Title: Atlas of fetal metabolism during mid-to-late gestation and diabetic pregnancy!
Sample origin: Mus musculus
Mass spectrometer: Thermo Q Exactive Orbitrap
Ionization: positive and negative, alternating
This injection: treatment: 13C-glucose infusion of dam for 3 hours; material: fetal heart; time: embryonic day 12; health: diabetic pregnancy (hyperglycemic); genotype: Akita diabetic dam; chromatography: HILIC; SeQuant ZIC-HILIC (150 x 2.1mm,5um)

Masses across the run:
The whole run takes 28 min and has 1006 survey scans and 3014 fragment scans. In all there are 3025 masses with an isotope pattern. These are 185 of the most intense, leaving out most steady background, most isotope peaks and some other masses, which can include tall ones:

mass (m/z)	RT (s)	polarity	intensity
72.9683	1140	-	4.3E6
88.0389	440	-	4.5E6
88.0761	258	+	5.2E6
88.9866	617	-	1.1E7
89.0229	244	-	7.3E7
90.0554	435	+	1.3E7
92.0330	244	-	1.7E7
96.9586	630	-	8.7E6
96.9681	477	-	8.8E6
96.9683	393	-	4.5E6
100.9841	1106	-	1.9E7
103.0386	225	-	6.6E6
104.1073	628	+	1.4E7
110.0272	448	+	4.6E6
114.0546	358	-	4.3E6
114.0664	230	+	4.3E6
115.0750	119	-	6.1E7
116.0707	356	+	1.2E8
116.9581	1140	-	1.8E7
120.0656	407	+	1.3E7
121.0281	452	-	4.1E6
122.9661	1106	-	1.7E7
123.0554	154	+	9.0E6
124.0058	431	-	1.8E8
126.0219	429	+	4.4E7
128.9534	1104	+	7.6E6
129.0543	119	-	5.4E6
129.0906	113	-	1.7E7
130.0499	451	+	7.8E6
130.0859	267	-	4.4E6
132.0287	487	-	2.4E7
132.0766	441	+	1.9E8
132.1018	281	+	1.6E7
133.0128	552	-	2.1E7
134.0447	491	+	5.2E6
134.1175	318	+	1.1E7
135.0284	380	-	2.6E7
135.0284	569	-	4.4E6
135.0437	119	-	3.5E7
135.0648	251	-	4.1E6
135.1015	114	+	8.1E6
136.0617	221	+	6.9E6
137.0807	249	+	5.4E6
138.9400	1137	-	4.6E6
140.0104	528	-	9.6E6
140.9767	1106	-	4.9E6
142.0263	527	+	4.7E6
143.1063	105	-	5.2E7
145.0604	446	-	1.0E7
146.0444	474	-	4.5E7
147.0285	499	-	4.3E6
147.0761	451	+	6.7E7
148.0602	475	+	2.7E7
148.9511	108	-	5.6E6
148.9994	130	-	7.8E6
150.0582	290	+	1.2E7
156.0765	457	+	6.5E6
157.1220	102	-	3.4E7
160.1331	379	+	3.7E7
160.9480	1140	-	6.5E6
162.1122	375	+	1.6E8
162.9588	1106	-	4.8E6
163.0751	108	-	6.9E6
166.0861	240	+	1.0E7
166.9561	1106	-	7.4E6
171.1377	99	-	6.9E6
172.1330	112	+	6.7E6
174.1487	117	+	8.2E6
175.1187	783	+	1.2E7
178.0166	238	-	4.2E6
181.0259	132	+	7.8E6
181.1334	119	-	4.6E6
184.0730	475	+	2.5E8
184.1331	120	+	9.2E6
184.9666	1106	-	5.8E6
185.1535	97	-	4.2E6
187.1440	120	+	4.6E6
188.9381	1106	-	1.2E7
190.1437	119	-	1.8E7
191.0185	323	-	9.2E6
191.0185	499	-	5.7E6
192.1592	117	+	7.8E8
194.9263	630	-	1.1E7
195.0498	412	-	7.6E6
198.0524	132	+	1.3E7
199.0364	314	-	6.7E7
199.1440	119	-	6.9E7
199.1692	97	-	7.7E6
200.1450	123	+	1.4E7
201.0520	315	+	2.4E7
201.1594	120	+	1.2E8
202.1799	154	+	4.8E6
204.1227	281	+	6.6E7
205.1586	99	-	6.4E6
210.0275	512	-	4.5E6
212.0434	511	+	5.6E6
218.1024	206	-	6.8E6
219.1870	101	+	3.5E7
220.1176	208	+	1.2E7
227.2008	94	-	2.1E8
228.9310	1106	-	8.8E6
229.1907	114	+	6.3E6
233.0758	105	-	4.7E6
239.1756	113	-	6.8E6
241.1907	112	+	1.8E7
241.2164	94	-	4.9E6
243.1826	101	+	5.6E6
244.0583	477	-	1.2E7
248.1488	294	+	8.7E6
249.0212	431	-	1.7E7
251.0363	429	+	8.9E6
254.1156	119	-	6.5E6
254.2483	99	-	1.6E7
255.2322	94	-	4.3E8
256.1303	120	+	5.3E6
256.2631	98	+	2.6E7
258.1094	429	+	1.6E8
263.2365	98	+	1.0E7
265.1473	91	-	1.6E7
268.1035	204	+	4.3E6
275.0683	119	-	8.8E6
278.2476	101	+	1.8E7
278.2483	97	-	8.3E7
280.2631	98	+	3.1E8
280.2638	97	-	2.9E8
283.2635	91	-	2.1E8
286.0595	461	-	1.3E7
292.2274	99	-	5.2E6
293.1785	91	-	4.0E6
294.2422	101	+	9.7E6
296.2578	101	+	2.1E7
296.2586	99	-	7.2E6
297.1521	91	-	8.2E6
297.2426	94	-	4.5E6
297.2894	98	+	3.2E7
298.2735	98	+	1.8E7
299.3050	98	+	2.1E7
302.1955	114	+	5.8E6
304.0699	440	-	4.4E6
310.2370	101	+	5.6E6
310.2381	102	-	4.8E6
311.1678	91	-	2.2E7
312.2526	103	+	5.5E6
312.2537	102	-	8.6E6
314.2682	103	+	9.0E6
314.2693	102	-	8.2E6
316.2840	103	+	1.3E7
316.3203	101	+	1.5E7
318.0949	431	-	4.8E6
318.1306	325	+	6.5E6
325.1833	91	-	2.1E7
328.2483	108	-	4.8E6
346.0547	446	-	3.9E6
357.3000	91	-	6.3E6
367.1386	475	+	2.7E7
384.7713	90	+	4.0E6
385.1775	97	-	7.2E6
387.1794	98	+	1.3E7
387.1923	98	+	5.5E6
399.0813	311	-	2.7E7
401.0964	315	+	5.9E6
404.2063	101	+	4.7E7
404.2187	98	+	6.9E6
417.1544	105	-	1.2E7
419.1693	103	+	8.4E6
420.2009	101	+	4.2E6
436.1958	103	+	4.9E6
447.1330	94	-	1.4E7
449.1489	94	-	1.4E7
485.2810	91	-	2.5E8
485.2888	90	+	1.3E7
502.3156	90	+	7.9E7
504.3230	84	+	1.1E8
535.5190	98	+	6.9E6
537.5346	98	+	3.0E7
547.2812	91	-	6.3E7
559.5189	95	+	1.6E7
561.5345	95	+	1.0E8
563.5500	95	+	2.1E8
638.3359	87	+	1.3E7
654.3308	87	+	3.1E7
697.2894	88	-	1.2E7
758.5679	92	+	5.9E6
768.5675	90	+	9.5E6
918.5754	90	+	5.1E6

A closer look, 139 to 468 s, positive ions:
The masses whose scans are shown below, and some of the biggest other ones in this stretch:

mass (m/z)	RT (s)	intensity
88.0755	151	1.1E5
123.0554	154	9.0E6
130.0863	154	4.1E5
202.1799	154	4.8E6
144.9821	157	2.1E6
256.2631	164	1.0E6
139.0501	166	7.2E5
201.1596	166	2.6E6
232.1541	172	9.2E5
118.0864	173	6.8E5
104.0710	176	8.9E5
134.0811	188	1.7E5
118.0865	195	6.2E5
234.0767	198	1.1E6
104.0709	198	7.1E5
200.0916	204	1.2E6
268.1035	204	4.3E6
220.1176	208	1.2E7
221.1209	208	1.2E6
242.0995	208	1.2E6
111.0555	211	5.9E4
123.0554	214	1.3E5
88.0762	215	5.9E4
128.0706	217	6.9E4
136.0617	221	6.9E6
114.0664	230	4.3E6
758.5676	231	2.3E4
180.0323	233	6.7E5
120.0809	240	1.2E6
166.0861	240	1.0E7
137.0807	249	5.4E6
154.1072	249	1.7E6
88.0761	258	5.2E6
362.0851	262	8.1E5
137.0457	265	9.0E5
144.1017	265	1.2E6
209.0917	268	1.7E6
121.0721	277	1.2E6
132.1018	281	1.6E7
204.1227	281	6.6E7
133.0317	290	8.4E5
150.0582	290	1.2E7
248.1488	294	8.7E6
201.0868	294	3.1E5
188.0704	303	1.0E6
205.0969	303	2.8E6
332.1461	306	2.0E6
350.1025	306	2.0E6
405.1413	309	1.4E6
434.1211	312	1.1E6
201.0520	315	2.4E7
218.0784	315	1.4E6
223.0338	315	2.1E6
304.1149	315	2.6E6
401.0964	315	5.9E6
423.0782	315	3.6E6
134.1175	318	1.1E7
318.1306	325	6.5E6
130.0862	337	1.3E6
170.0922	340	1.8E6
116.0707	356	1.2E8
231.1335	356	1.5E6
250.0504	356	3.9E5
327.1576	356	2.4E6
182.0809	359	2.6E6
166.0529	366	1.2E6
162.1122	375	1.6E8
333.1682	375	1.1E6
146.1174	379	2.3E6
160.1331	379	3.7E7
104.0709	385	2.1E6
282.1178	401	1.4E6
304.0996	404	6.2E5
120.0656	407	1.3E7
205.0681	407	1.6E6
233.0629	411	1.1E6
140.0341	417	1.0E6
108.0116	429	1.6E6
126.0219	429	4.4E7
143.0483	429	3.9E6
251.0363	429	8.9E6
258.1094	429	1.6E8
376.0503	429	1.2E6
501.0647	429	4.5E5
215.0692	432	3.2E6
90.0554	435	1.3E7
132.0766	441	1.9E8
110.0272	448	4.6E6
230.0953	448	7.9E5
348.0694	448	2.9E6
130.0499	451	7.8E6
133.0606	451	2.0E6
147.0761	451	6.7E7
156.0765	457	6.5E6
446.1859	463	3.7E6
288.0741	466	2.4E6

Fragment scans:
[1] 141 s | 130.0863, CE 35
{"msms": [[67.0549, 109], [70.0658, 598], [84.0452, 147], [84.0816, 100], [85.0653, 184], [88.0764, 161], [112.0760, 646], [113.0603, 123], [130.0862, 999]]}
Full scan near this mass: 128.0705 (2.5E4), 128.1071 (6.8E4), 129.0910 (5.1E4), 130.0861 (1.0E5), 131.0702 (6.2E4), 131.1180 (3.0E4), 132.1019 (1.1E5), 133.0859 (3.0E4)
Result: Fragments: 112.0760 C6H10NO+, 85.0653 C5H9O+, 70.0658 C4H8N+. The ion is C6H12NO2+.

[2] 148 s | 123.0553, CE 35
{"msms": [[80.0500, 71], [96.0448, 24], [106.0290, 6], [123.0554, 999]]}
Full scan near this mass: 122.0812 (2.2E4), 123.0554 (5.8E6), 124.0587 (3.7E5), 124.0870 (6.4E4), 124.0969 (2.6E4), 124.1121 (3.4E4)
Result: Fragments: 106.0290 C6H4NO+, 96.0448 C5H6NO+, 80.0500 C5H6N+. Best structure, with high confidence: Nicotinamide, NC(=O)c1cccnc1 (C6H6N2O, [M+H]+). Likely class: Pyridines and derivatives.
Possible structures for C6H6N2O [M+H]+ (probability): 91% Nicotinamide, NC(=O)c1cccnc1; 9% not listed

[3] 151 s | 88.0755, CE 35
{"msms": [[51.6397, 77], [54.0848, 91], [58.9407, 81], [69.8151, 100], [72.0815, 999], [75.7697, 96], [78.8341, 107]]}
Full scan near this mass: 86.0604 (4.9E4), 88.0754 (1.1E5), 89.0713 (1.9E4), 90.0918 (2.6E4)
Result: The ion is C4H10NO+. This scan alone may not settle the call.

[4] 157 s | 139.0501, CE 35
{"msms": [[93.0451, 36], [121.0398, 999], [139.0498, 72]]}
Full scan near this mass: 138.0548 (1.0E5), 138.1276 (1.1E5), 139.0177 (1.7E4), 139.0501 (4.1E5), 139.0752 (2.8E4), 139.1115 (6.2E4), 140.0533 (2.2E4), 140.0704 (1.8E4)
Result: Losses from the precursor: H2O to 121.0398. Likely Urocanic acid, O=C(O)C=Cc1cnc[nH]1 or a close isomer (C6H6N2O2, [M+H]+). Likely class: Azoles.
Possible structures for C6H6N2O2 [M+H]+ (probability): 39% Urocanic acid, O=C(O)C=Cc1cnc[nH]1; 61% not listed

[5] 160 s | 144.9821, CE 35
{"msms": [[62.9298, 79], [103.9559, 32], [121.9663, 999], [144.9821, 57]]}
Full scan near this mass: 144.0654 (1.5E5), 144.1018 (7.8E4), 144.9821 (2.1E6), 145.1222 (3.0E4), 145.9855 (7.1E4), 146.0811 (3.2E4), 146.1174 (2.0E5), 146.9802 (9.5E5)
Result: Likely inorganic or metal-containing ion. This scan alone may not settle the call.

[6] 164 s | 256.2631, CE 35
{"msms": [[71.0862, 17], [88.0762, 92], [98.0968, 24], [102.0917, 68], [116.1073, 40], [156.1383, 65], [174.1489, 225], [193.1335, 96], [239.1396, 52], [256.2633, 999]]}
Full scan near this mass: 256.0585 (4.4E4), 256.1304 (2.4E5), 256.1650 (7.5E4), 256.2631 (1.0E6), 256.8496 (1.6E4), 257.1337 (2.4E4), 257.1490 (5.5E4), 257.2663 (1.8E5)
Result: Assigned product ions: 102.0917 C5H12NO+, 88.0762 C4H10NO+. Likely Palmitamide, CCCCCCCCCCCCCCCC(N)=O or a close isomer (C16H33NO, [M+H]+).

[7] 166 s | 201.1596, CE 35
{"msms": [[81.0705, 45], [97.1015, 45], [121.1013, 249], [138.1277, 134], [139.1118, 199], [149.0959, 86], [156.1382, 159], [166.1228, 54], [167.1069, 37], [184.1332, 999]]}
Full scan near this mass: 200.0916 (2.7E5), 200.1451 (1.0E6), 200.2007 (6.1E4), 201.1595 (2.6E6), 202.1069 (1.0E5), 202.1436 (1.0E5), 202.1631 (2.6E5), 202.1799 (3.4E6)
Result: Losses from the precursor: NH3 to 184.1332, CH3NO to 156.1382. Assigned ions: 184.1332 C10H18NO2+, 139.1118 C9H15O+, 121.1013 C9H13+. Tentatively decanediamide, NC(=O)CCCCCCCCC(N)=O (C10H20N2O2, [M+H]+). Likely class: Fatty Acyls.
Possible structures for C10H20N2O2 [M+H]+ (probability): 63% decanediamide, NC(=O)CCCCCCCCC(N)=O; 3% 2-methylnonanediamide, CC(CCCCCCC(N)=O)C(N)=O; 34% not listed

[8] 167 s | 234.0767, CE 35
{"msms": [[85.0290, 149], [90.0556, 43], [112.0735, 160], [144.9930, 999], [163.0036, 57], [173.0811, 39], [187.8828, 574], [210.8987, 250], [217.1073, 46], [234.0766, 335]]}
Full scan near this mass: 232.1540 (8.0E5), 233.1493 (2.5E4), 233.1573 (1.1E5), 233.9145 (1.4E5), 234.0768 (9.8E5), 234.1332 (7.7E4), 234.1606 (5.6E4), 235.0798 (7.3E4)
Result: Assigned product ions: 163.0036 C3H8NaO4S+, 144.9930 C3H6NaO3S+, 112.0735 C4H11NNaO+, 90.0556 C3H8NO2+, 85.0290 C4H5O2+. C7H17NNaO4S+; most likely C7H17NO4S as [M+Na]+. No structure assigned. Likely class: Organic sulfonic acids and derivatives.
Possible structures for C7H17NO4S [M+Na]+ (probability): 32% C[N+](C)(CCO)CCCS(=O)(=O)[O-]; 68% not listed

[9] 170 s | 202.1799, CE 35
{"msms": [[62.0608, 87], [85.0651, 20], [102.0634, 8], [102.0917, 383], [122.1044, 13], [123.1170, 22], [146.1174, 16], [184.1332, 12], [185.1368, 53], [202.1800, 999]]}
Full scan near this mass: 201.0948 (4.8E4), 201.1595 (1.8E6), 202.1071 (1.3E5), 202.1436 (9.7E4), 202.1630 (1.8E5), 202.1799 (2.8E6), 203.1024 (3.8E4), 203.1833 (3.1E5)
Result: Fragment formulas: 102.0917 C5H12NO+, 62.0608 C2H8NO+. [M+H]+ of C11H23NO2, probably 4-Hydroxy-1-(2-hydroxyethyl)-2,2,6,6-tetramethylpiperidine, CC1(C)CC(O)CC(C)(C)N1CCO. Likely class: Piperidines.
Possible structures for C11H23NO2 [M+H]+ (probability): 77% 4-Hydroxy-1-(2-hydroxyethyl)-2,2,6,6-tetramethylpiperidine, CC1(C)CC(O)CC(C)(C)N1CCO; 4% 1-(2-hydroxyethyl)-2,2,5,6-tetramethylpiperidin-4-ol, CC1C(O)CC(C)(C)N(CCO)C1C; 4% 1-(2-hydroxyethyl)-2,2,5,5-tetramethylpiperidin-4-ol, CC1(C)CN(CCO)C(C)(C)CC1O; 15% not listed

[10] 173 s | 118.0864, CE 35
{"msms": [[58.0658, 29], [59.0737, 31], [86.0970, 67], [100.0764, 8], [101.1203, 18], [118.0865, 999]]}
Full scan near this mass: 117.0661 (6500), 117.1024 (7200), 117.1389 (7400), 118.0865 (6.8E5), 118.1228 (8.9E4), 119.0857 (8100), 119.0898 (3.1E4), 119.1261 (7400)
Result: Losses from the precursor: H2O to 100.0764, C2H4O2 to 58.0658. Assigned ions: 100.0764 C5H10NO+, 58.0658 C3H8N+. The ion is C5H12NO2+.

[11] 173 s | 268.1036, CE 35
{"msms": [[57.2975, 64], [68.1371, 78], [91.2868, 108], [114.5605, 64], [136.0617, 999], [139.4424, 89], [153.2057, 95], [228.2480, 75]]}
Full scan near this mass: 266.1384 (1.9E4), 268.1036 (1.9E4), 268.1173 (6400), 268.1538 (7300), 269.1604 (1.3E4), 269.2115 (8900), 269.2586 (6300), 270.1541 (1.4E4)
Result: Losses from the precursor: C5H8O4 to 136.0617. The ion is C10H14N5O4+. This scan alone may not settle the call.
Possible structures for C10H13N5O4 [M+H]+ (probability): 25% Adenosine, Nc1ncnc2c1ncn2C1OC(CO)C(O)C1O; 6% 2-(hydroxymethyl)-5-(2-imino-1H-purin-9-yl)oxolane-3,4-diol, N=c1nc2c(c[nH]1)ncn2C1OC(CO)C(O)C1O; 3% 2-(6-aminopurin-9-yl)oxane-3,4,5-triol, Nc1ncnc2c1ncn2C1OCC(O)C(O)C1O; 66% not listed

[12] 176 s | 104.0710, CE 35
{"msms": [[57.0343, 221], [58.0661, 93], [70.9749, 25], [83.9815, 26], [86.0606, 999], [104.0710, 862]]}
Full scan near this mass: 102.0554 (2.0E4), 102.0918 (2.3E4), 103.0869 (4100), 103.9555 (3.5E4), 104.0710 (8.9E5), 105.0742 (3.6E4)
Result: Losses from the precursor: H2O to 86.0606. Fragment formulas: 86.0606 C4H8NO+, 58.0661 C3H8N+, 57.0343 C3H5O+. [M+H]+ of C4H9NO2; a weak lead is 3-aminoisobutanoic acid, CC(CN)C(=O)O or something close to it.
Possible structures for C4H9NO2 [M+H]+ (probability): 40% 3-aminoisobutanoic acid, CC(CN)C(=O)O; 60% not listed

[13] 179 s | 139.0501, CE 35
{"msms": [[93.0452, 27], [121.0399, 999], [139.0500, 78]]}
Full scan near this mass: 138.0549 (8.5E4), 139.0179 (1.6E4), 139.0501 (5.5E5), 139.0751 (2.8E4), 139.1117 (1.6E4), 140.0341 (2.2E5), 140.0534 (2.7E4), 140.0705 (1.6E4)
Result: Losses from the precursor: H2O to 121.0399. C6H7N2O2+; most likely C6H6N2O2 as [M+H]+. No structure assigned.
Possible structures for C6H6N2O2 [M+H]+ (probability): 38% Urocanic acid, O=C(O)C=Cc1cnc[nH]1; 11% 2-aminonicotinic acid, Nc1ncccc1C(=O)O; 6% 4-aminonicotinic acid, Nc1ccncc1C(=O)O; 45% not listed

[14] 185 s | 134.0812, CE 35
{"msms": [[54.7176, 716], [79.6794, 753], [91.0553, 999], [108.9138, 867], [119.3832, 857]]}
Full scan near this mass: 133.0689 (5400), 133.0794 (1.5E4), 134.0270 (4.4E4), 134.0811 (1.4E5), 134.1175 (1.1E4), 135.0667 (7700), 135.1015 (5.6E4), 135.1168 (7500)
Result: Tentative composition C5H12NO3+. This scan alone may not settle the call. Some main peaks are unassigned, so the spectrum may be mixed.

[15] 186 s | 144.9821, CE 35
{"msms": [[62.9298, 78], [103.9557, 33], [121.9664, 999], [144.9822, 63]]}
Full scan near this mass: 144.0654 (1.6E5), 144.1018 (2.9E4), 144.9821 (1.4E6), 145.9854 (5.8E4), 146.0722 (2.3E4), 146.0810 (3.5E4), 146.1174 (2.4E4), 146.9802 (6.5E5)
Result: Likely inorganic or metal-containing ion.

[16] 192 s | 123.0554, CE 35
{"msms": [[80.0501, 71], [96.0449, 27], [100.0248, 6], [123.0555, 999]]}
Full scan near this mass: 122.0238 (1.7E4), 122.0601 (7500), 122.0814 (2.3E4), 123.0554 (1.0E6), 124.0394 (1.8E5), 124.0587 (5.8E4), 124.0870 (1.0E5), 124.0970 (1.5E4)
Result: Losses from the precursor: HCN to 96.0449, HNCO to 80.0501. Fragments: 96.0449 C5H6NO+, 80.0501 C5H6N+. [M+H]+ of C6H6N2O, probably Nicotinamide, NC(=O)c1cccnc1. Likely class: Pyridines and derivatives.
Possible structures for C6H6N2O [M+H]+ (probability): 80% Nicotinamide, NC(=O)c1cccnc1; 8% Isonicotinamide, NC(=O)c1ccncc1; 12% not listed

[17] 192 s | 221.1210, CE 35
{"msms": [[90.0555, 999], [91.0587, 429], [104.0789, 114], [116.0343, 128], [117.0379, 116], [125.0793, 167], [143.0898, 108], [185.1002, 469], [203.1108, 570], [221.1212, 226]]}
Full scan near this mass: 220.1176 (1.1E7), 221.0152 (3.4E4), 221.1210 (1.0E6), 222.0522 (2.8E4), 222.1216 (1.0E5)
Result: Losses from the precursor: H2O to 203.1108, 2 H2O to 185.1002. The ion is C9H18NO5+. What was isolated is the M+1 isotope of that ion.

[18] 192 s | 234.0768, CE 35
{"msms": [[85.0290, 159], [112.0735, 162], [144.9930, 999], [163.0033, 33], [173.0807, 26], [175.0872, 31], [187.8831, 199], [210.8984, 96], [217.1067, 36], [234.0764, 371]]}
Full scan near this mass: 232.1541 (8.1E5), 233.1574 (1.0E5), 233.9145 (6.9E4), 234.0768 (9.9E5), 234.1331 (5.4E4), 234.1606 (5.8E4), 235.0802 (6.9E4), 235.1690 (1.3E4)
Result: Fragments: 144.9930 C3H6NaO3S+, 112.0735 C4H11NNaO+, 85.0290 C4H5O2+. Tentatively C[N+](C)(CCO)CCCS(=O)(=O)[O-] (C7H17NO4S, [M+Na]+). Likely class: Organic sulfonic acids and derivatives.
Possible structures for C7H17NO4S [M+Na]+ (probability): 55% C[N+](C)(CCO)CCCS(=O)(=O)[O-]; 45% not listed

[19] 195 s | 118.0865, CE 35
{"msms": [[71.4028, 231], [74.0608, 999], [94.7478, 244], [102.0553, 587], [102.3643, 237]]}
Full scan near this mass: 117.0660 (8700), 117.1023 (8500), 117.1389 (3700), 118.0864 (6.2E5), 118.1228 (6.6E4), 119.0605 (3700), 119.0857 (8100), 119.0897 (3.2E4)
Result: Fragments: 102.0553 C4H8NO2+, 74.0608 C3H8NO+. The ion is C5H12NO2+.

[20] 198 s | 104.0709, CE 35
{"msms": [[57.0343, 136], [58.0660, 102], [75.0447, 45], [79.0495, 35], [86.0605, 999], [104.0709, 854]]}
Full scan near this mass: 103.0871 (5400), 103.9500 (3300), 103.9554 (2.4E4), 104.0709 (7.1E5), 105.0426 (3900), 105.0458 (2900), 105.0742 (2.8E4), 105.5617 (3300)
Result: Losses from the precursor: H2O to 86.0605, CH2O2 to 58.0660. Fragment formulas: 86.0605 C4H8NO+, 58.0660 C3H8N+, 57.0343 C3H5O+. [M+H]+ of C4H9NO2; a weak lead is 3-aminoisobutanoic acid, CC(CN)C(=O)O or something close to it.
Possible structures for C4H9NO2 [M+H]+ (probability): 40% 3-aminoisobutanoic acid, CC(CN)C(=O)O; 60% not listed

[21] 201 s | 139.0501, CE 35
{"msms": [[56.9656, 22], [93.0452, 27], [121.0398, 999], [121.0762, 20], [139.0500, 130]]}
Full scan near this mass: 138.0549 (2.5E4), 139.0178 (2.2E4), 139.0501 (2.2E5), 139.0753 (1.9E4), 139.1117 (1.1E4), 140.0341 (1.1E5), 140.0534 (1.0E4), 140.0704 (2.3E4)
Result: Losses from the precursor: H2O to 121.0398. Likely Urocanic acid, O=C(O)C=Cc1cnc[nH]1 or a close isomer (C6H6N2O2, [M+H]+). Likely class: Azoles.
Possible structures for C6H6N2O2 [M+H]+ (probability): 39% Urocanic acid, O=C(O)C=Cc1cnc[nH]1; 61% not listed

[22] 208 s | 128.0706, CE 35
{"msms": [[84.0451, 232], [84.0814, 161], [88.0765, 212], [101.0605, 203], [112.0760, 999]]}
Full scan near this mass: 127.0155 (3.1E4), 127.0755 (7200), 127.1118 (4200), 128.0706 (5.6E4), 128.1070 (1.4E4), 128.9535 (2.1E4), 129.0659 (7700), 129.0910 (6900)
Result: Losses from the precursor: HCN to 101.0605, CO2 to 84.0814. Peaks explained: 101.0605 C5H9O2+, 84.0451 C4H6NO+. Tentative composition C6H10NO2+.

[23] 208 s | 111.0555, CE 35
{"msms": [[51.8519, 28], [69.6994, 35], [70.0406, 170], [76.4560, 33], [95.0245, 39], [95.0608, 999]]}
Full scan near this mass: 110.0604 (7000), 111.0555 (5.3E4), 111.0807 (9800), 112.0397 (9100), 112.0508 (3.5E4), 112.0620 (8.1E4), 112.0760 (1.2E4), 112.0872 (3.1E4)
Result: Tentative composition C5H7N2O+.

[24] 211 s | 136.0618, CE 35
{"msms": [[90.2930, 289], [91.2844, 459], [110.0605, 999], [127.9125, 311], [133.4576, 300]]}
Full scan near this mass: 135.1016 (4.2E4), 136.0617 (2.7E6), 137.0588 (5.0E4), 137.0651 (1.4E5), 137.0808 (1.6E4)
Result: The ion is C5H6N5+. This scan alone may not settle the call. Some main peaks are unassigned, so the spectrum may be mixed.

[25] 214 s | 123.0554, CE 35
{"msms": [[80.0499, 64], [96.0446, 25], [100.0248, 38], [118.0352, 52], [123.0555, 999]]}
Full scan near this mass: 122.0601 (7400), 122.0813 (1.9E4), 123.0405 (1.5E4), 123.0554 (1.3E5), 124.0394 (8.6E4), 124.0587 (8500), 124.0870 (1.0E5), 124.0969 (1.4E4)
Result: Losses from the precursor: HCN to 96.0446, HNCO to 80.0499. Fragments: 96.0446 C5H6NO+, 80.0499 C5H6N+. Likely Nicotinamide, NC(=O)c1cccnc1 or a close isomer (C6H6N2O, [M+H]+).

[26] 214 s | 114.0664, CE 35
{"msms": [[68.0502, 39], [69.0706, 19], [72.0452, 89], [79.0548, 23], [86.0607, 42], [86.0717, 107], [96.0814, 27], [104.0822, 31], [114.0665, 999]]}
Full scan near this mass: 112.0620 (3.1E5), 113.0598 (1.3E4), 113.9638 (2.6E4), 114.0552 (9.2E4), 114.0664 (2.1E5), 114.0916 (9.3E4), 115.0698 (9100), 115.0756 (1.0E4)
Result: Losses from the precursor: CO to 86.0717. [M+H]+ of C4H7N3O; a weak lead is Creatinine, CN1CC(=O)NC1=N or something close to it.
Possible structures (probability): 26% Creatinine, CN1CC(=O)NC1=N as [M+H]+; 7% Creatine, CN(CC(=O)O)C(=N)N as [M+H-H2O]+; 67% not listed

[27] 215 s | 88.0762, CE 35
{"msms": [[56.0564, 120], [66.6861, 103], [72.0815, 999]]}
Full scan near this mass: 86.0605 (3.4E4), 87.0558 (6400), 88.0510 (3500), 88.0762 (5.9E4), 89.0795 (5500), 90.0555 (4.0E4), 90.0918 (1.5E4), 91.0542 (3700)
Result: Tentative composition C4H10NO+.

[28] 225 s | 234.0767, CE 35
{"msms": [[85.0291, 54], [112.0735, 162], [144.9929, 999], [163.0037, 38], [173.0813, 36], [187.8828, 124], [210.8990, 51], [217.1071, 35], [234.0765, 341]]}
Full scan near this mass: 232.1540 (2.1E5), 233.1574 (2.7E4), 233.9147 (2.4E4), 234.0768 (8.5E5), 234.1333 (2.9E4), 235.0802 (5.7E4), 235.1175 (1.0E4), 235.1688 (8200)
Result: Fragments: 144.9929 C3H6NaO3S+, 112.0735 C4H11NNaO+. C7H17NNaO4S+; most likely C7H17NO4S as [M+Na]+. No structure assigned. Likely class: Organic sulfonic acids and derivatives.
Possible structures for C7H17NO4S [M+Na]+ (probability): 33% C[N+](C)(CCO)CCCS(=O)(=O)[O-]; 67% not listed

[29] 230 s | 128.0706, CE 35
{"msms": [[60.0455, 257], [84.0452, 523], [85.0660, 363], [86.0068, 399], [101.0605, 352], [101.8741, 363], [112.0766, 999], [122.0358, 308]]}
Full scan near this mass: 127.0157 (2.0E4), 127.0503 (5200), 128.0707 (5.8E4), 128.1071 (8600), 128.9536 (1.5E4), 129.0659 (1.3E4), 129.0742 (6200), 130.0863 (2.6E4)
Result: Losses from the precursor: HCN to 101.0605, HNCO to 85.0660. The ion is C6H10NO2+. This scan alone may not settle the call.

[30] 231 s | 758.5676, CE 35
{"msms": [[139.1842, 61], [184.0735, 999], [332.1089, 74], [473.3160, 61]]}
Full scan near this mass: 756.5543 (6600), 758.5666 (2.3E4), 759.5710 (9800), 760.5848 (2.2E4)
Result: C42H81NO8P+; most likely C42H80NO8P as [M+H]+. No structure assigned. Likely class: Glycerophospholipids.

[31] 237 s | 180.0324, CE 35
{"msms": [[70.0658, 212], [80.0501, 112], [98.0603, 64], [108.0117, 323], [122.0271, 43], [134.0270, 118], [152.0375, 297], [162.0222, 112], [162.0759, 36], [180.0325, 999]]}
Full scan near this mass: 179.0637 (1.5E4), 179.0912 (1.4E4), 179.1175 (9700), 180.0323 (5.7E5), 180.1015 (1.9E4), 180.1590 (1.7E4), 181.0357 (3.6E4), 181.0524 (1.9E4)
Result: Peaks explained: 152.0375 C4H10NO3S+, 108.0117 C2H6NO2S+, 70.0658 C4H8N+. The ion is C5H10NO4S+.

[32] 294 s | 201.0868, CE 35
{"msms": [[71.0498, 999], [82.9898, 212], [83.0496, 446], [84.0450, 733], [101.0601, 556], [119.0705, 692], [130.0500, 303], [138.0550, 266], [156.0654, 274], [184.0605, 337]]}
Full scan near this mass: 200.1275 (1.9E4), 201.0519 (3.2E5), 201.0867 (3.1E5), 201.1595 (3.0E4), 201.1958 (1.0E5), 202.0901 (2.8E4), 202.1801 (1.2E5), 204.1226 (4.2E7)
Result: Fragment formulas: 184.0605 C8H10NO4+, 119.0705 C5H11O3+, 101.0601 C5H9O2+, 84.0450 C4H6NO+, 83.0496 C5H7O+, 71.0498 C4H7O+. The ion is C8H13N2O4+.
Possible structures for C8H12N2O4 [M+H]+ (probability): 6% 2-amino-5-oxo-5-(prop-2-enoylamino)pentanoic acid, C=CC(=O)NC(=O)CCC(N)C(=O)O; 4% 5-amino-5-oxo-2-(prop-2-enoylamino)pentanoic acid, C=CC(=O)NC(CCC(N)=O)C(=O)O; 90% not listed

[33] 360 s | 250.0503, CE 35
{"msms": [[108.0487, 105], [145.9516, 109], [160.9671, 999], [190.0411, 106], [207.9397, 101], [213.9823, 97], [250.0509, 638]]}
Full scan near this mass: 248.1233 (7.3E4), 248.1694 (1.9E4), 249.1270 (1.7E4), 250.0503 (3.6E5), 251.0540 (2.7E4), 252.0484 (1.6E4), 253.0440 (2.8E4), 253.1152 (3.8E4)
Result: Likely inorganic or metal-containing ion.

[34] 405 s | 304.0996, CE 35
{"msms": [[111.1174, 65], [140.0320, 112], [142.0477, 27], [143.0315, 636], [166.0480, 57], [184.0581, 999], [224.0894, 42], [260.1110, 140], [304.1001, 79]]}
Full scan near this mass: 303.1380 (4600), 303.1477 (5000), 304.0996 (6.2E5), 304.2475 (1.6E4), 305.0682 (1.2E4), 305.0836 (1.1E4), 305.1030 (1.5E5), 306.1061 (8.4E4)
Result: Peaks explained: 260.1110 C9H19NNaO6+, 184.0581 C6H11NNaO4+, 143.0315 C4H8NaO4+, 140.0320 C4H7NNaO3+. C10H19NNaO8+; most likely C10H19NO8 as [M+Na]+. No structure assigned.
Possible structures for C10H19NO8 [M+Na]+ (probability): 21% CC(O)C(NC(C=O)C(O)C(O)C(O)CO)C(=O)O (in silico); 79% not listed

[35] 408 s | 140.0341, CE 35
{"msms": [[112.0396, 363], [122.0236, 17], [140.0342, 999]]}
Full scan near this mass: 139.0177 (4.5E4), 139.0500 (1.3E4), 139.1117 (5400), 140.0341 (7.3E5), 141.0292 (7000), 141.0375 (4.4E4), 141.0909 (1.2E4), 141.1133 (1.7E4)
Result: Peaks explained: 122.0236 C6H4NO2+, 112.0396 C5H6NO2+. C6H6NO3+; most likely C6H5NO3 as [M+H]+. No structure assigned.
Possible structures for C6H5NO3 [M+H]+ (probability): 34% 3-hydroxypicolinic acid, O=C(O)c1ncccc1O; 6% 6-hydroxynicotinate, O=C(O)c1ccc(=O)[nH]c1; 5% 2-oxo-1H-pyridine-3-carboxylic acid, O=C(O)c1ccc[nH]c1=O; 55% not listed

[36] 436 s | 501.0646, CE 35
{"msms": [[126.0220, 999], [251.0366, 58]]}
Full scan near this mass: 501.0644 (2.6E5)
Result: Ranked ion formulas (unconfirmed): C15H21N2O15S+, score 0.15. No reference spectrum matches.

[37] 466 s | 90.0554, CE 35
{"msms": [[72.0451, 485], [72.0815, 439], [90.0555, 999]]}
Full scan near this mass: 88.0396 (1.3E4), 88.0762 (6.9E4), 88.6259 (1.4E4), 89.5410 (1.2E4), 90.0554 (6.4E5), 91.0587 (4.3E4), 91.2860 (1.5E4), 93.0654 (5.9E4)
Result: C3H8NO2+; most likely C3H7NO2 as [M+H]+. No structure assigned.
Possible structures for C3H7NO2 [M+H]+ (probability): 41% Alanine, CC(N)C(=O)O; 8% beta-Alanine, NCCC(=O)O; 6% Lactamide, CC(O)C(N)=O; 4% Sarcosine, CNCC(=O)O; 41% not listed

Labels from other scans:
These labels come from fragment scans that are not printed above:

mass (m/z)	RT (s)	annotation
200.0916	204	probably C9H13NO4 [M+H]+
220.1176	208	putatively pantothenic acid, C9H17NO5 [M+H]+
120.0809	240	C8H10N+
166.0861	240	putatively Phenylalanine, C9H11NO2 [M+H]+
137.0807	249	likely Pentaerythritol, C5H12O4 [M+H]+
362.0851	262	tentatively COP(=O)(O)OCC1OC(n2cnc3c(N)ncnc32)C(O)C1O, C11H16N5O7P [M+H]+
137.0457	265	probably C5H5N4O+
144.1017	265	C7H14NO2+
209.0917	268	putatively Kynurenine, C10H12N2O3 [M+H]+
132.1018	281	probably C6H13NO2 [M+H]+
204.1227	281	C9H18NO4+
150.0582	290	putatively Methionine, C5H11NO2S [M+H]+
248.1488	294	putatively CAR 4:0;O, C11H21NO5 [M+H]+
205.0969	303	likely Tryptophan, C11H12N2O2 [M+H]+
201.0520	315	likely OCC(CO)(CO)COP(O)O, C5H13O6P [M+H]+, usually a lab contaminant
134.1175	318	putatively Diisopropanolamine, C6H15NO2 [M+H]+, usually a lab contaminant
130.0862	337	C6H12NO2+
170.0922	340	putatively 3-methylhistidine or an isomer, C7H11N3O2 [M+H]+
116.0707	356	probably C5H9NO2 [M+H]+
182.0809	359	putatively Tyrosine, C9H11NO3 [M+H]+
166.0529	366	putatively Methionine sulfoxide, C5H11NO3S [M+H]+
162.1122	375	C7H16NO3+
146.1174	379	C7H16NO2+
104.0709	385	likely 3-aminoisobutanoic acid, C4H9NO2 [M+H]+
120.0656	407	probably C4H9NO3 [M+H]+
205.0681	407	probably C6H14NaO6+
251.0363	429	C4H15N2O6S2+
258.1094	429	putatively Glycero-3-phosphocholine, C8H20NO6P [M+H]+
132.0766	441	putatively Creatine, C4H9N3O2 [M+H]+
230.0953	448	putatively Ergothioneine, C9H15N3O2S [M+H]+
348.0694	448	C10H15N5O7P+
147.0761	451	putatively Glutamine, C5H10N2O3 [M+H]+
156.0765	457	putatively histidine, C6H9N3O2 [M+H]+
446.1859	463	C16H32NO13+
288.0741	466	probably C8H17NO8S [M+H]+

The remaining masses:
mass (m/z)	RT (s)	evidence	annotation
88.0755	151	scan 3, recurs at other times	probably C4H10NO+ (perhaps background, or a peak's tail)
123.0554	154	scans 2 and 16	Nicotinamide, C6H6N2O [M+H]+
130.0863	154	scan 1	C6H12NO2+
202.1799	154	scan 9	likely 4-Hydroxy-1-(2-hydroxyethyl)-2,2,6,6-tetramethylpiperidine, C11H23NO2 [M+H]+, usually a lab contaminant
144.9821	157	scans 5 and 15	probably an inorganic or metal-containing ion
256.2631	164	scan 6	likely Palmitamide or an isomer, C16H33NO [M+H]+, usually a lab contaminant
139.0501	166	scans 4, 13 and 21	likely Urocanic acid or an isomer, C6H6N2O2 [M+H]+
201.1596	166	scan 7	tentatively decanediamide, C10H20N2O2 [M+H]+
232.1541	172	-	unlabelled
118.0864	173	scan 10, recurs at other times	probably C5H12NO2+ (perhaps background, or a peak's tail)
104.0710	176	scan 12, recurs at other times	tentatively 3-aminoisobutanoic acid or an isomer, C4H9NO2 [M+H]+ (perhaps background, or a peak's tail)
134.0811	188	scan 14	tentatively C5H12NO3+ (the spectrum may be mixed)
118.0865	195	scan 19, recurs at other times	C5H12NO2+ (perhaps background, or a peak's tail)
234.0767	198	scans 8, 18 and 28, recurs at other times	tentatively C[N+](C)(CCO)CCCS(=O)(=O)[O-], C7H17NO4S [M+Na]+, usually a lab contaminant (perhaps background, or a peak's tail)
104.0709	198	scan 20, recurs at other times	tentatively 3-aminoisobutanoic acid or an isomer, C4H9NO2 [M+H]+ (perhaps background, or a peak's tail)
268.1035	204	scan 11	probably C10H14N5O4+
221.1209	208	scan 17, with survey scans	probably an isotope peak of 220.1176
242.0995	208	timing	probably [M+Na]+ of the molecule that gives 220.1176 (putatively pantothenic acid)
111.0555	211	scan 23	tentatively C5H7N2O+
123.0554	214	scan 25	likely Nicotinamide or an isomer, C6H6N2O [M+H]+
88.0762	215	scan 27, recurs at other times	tentatively C4H10NO+ (perhaps background, or a peak's tail)
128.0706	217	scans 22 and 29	tentatively C6H10NO2+
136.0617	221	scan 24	probably C5H6N5+ (the spectrum may be mixed)
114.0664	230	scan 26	tentatively Creatinine or an isomer, C4H7N3O [M+H]+
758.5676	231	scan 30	probably C42H80NO8P [M+H]+
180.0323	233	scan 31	C5H10NO4S+
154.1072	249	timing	probably [M+NH4]+ of the molecule that gives 137.0807 (likely Pentaerythritol)
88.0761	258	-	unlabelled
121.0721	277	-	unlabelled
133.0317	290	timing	probably [M+H-NH3]+ of the molecule that gives 150.0582 (putatively Methionine)
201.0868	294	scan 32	C8H13N2O4+
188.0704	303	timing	probably [M+H-NH3]+ of the molecule that gives 205.0969 (likely Tryptophan)
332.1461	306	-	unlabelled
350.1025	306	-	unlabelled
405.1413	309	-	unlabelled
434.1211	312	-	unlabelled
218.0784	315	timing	probably [M+NH4]+ of the molecule that gives 201.0520 (likely OCC(CO)(CO)COP(O)O), usually a lab contaminant
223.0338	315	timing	probably [M+Na]+ of the molecule that gives 201.0520 (likely OCC(CO)(CO)COP(O)O), usually a lab contaminant
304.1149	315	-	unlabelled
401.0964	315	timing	probably [2M+H]+ of the molecule that gives 201.0520 (likely OCC(CO)(CO)COP(O)O), usually a lab contaminant
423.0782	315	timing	probably [2M+Na]+ of the molecule that gives 201.0520 (likely OCC(CO)(CO)COP(O)O), usually a lab contaminant
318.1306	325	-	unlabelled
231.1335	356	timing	probably [2M+H]+ of the molecule that gives 116.0707 (C5H9NO2)
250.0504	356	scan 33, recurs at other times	probably an inorganic or metal-containing ion (perhaps background, or a peak's tail)
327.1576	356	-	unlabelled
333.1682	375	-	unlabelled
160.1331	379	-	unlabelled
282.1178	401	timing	probably [M+H]+ of the molecule that gives 304.0996 (C10H19NO8)
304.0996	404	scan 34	probably C10H19NO8 [M+Na]+
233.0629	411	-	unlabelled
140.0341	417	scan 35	probably C6H5NO3 [M+H]+
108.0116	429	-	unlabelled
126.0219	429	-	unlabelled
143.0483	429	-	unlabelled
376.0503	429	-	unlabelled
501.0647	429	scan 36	unlabelled
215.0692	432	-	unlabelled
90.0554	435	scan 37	probably C3H7NO2 [M+H]+
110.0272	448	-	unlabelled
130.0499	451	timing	probably [M+H-NH3]+ of the molecule that gives 147.0761 (putatively Glutamine)
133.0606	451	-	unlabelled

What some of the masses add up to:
- At 208 s, 2 masses probably come from one molecule, putatively pantothenic acid (C9H17NO5): 220.1176 [M+H]+ and 242.0995 [M+Na]+.
- At 249 s, 2 masses probably come from one molecule, likely Pentaerythritol (C5H12O4): 137.0807 [M+H]+ and 154.1072 [M+NH4]+.
- At 290 s, 2 masses probably come from one molecule, putatively Methionine (C5H11NO2S): 150.0582 [M+H]+ and 133.0317 [M+H-NH3]+.
- At 303 s, 2 masses probably come from one molecule, likely Tryptophan (C11H12N2O2): 205.0969 [M+H]+ and 188.0704 [M+H-NH3]+.
- At 315 s, 5 masses probably come from one molecule, likely OCC(CO)(CO)COP(O)O (C5H13O6P), usually a lab contaminant: 201.0520 [M+H]+, 223.0338 [M+Na]+, 218.0784 [M+NH4]+, 401.0964 [2M+H]+ and 423.0782 [2M+Na]+.
- At 356 s, 2 masses probably come from one molecule, C5H9NO2: 116.0707 [M+H]+ and 231.1335 [2M+H]+.
- At 404 s, 2 masses probably come from one molecule, C10H19NO8: 304.0996 [M+Na]+ and 282.1178 [M+H]+.
- At 451 s, 2 masses probably come from one molecule, putatively Glutamine (C5H10N2O3): 147.0761 [M+H]+ and 130.0499 [M+H-NH3]+.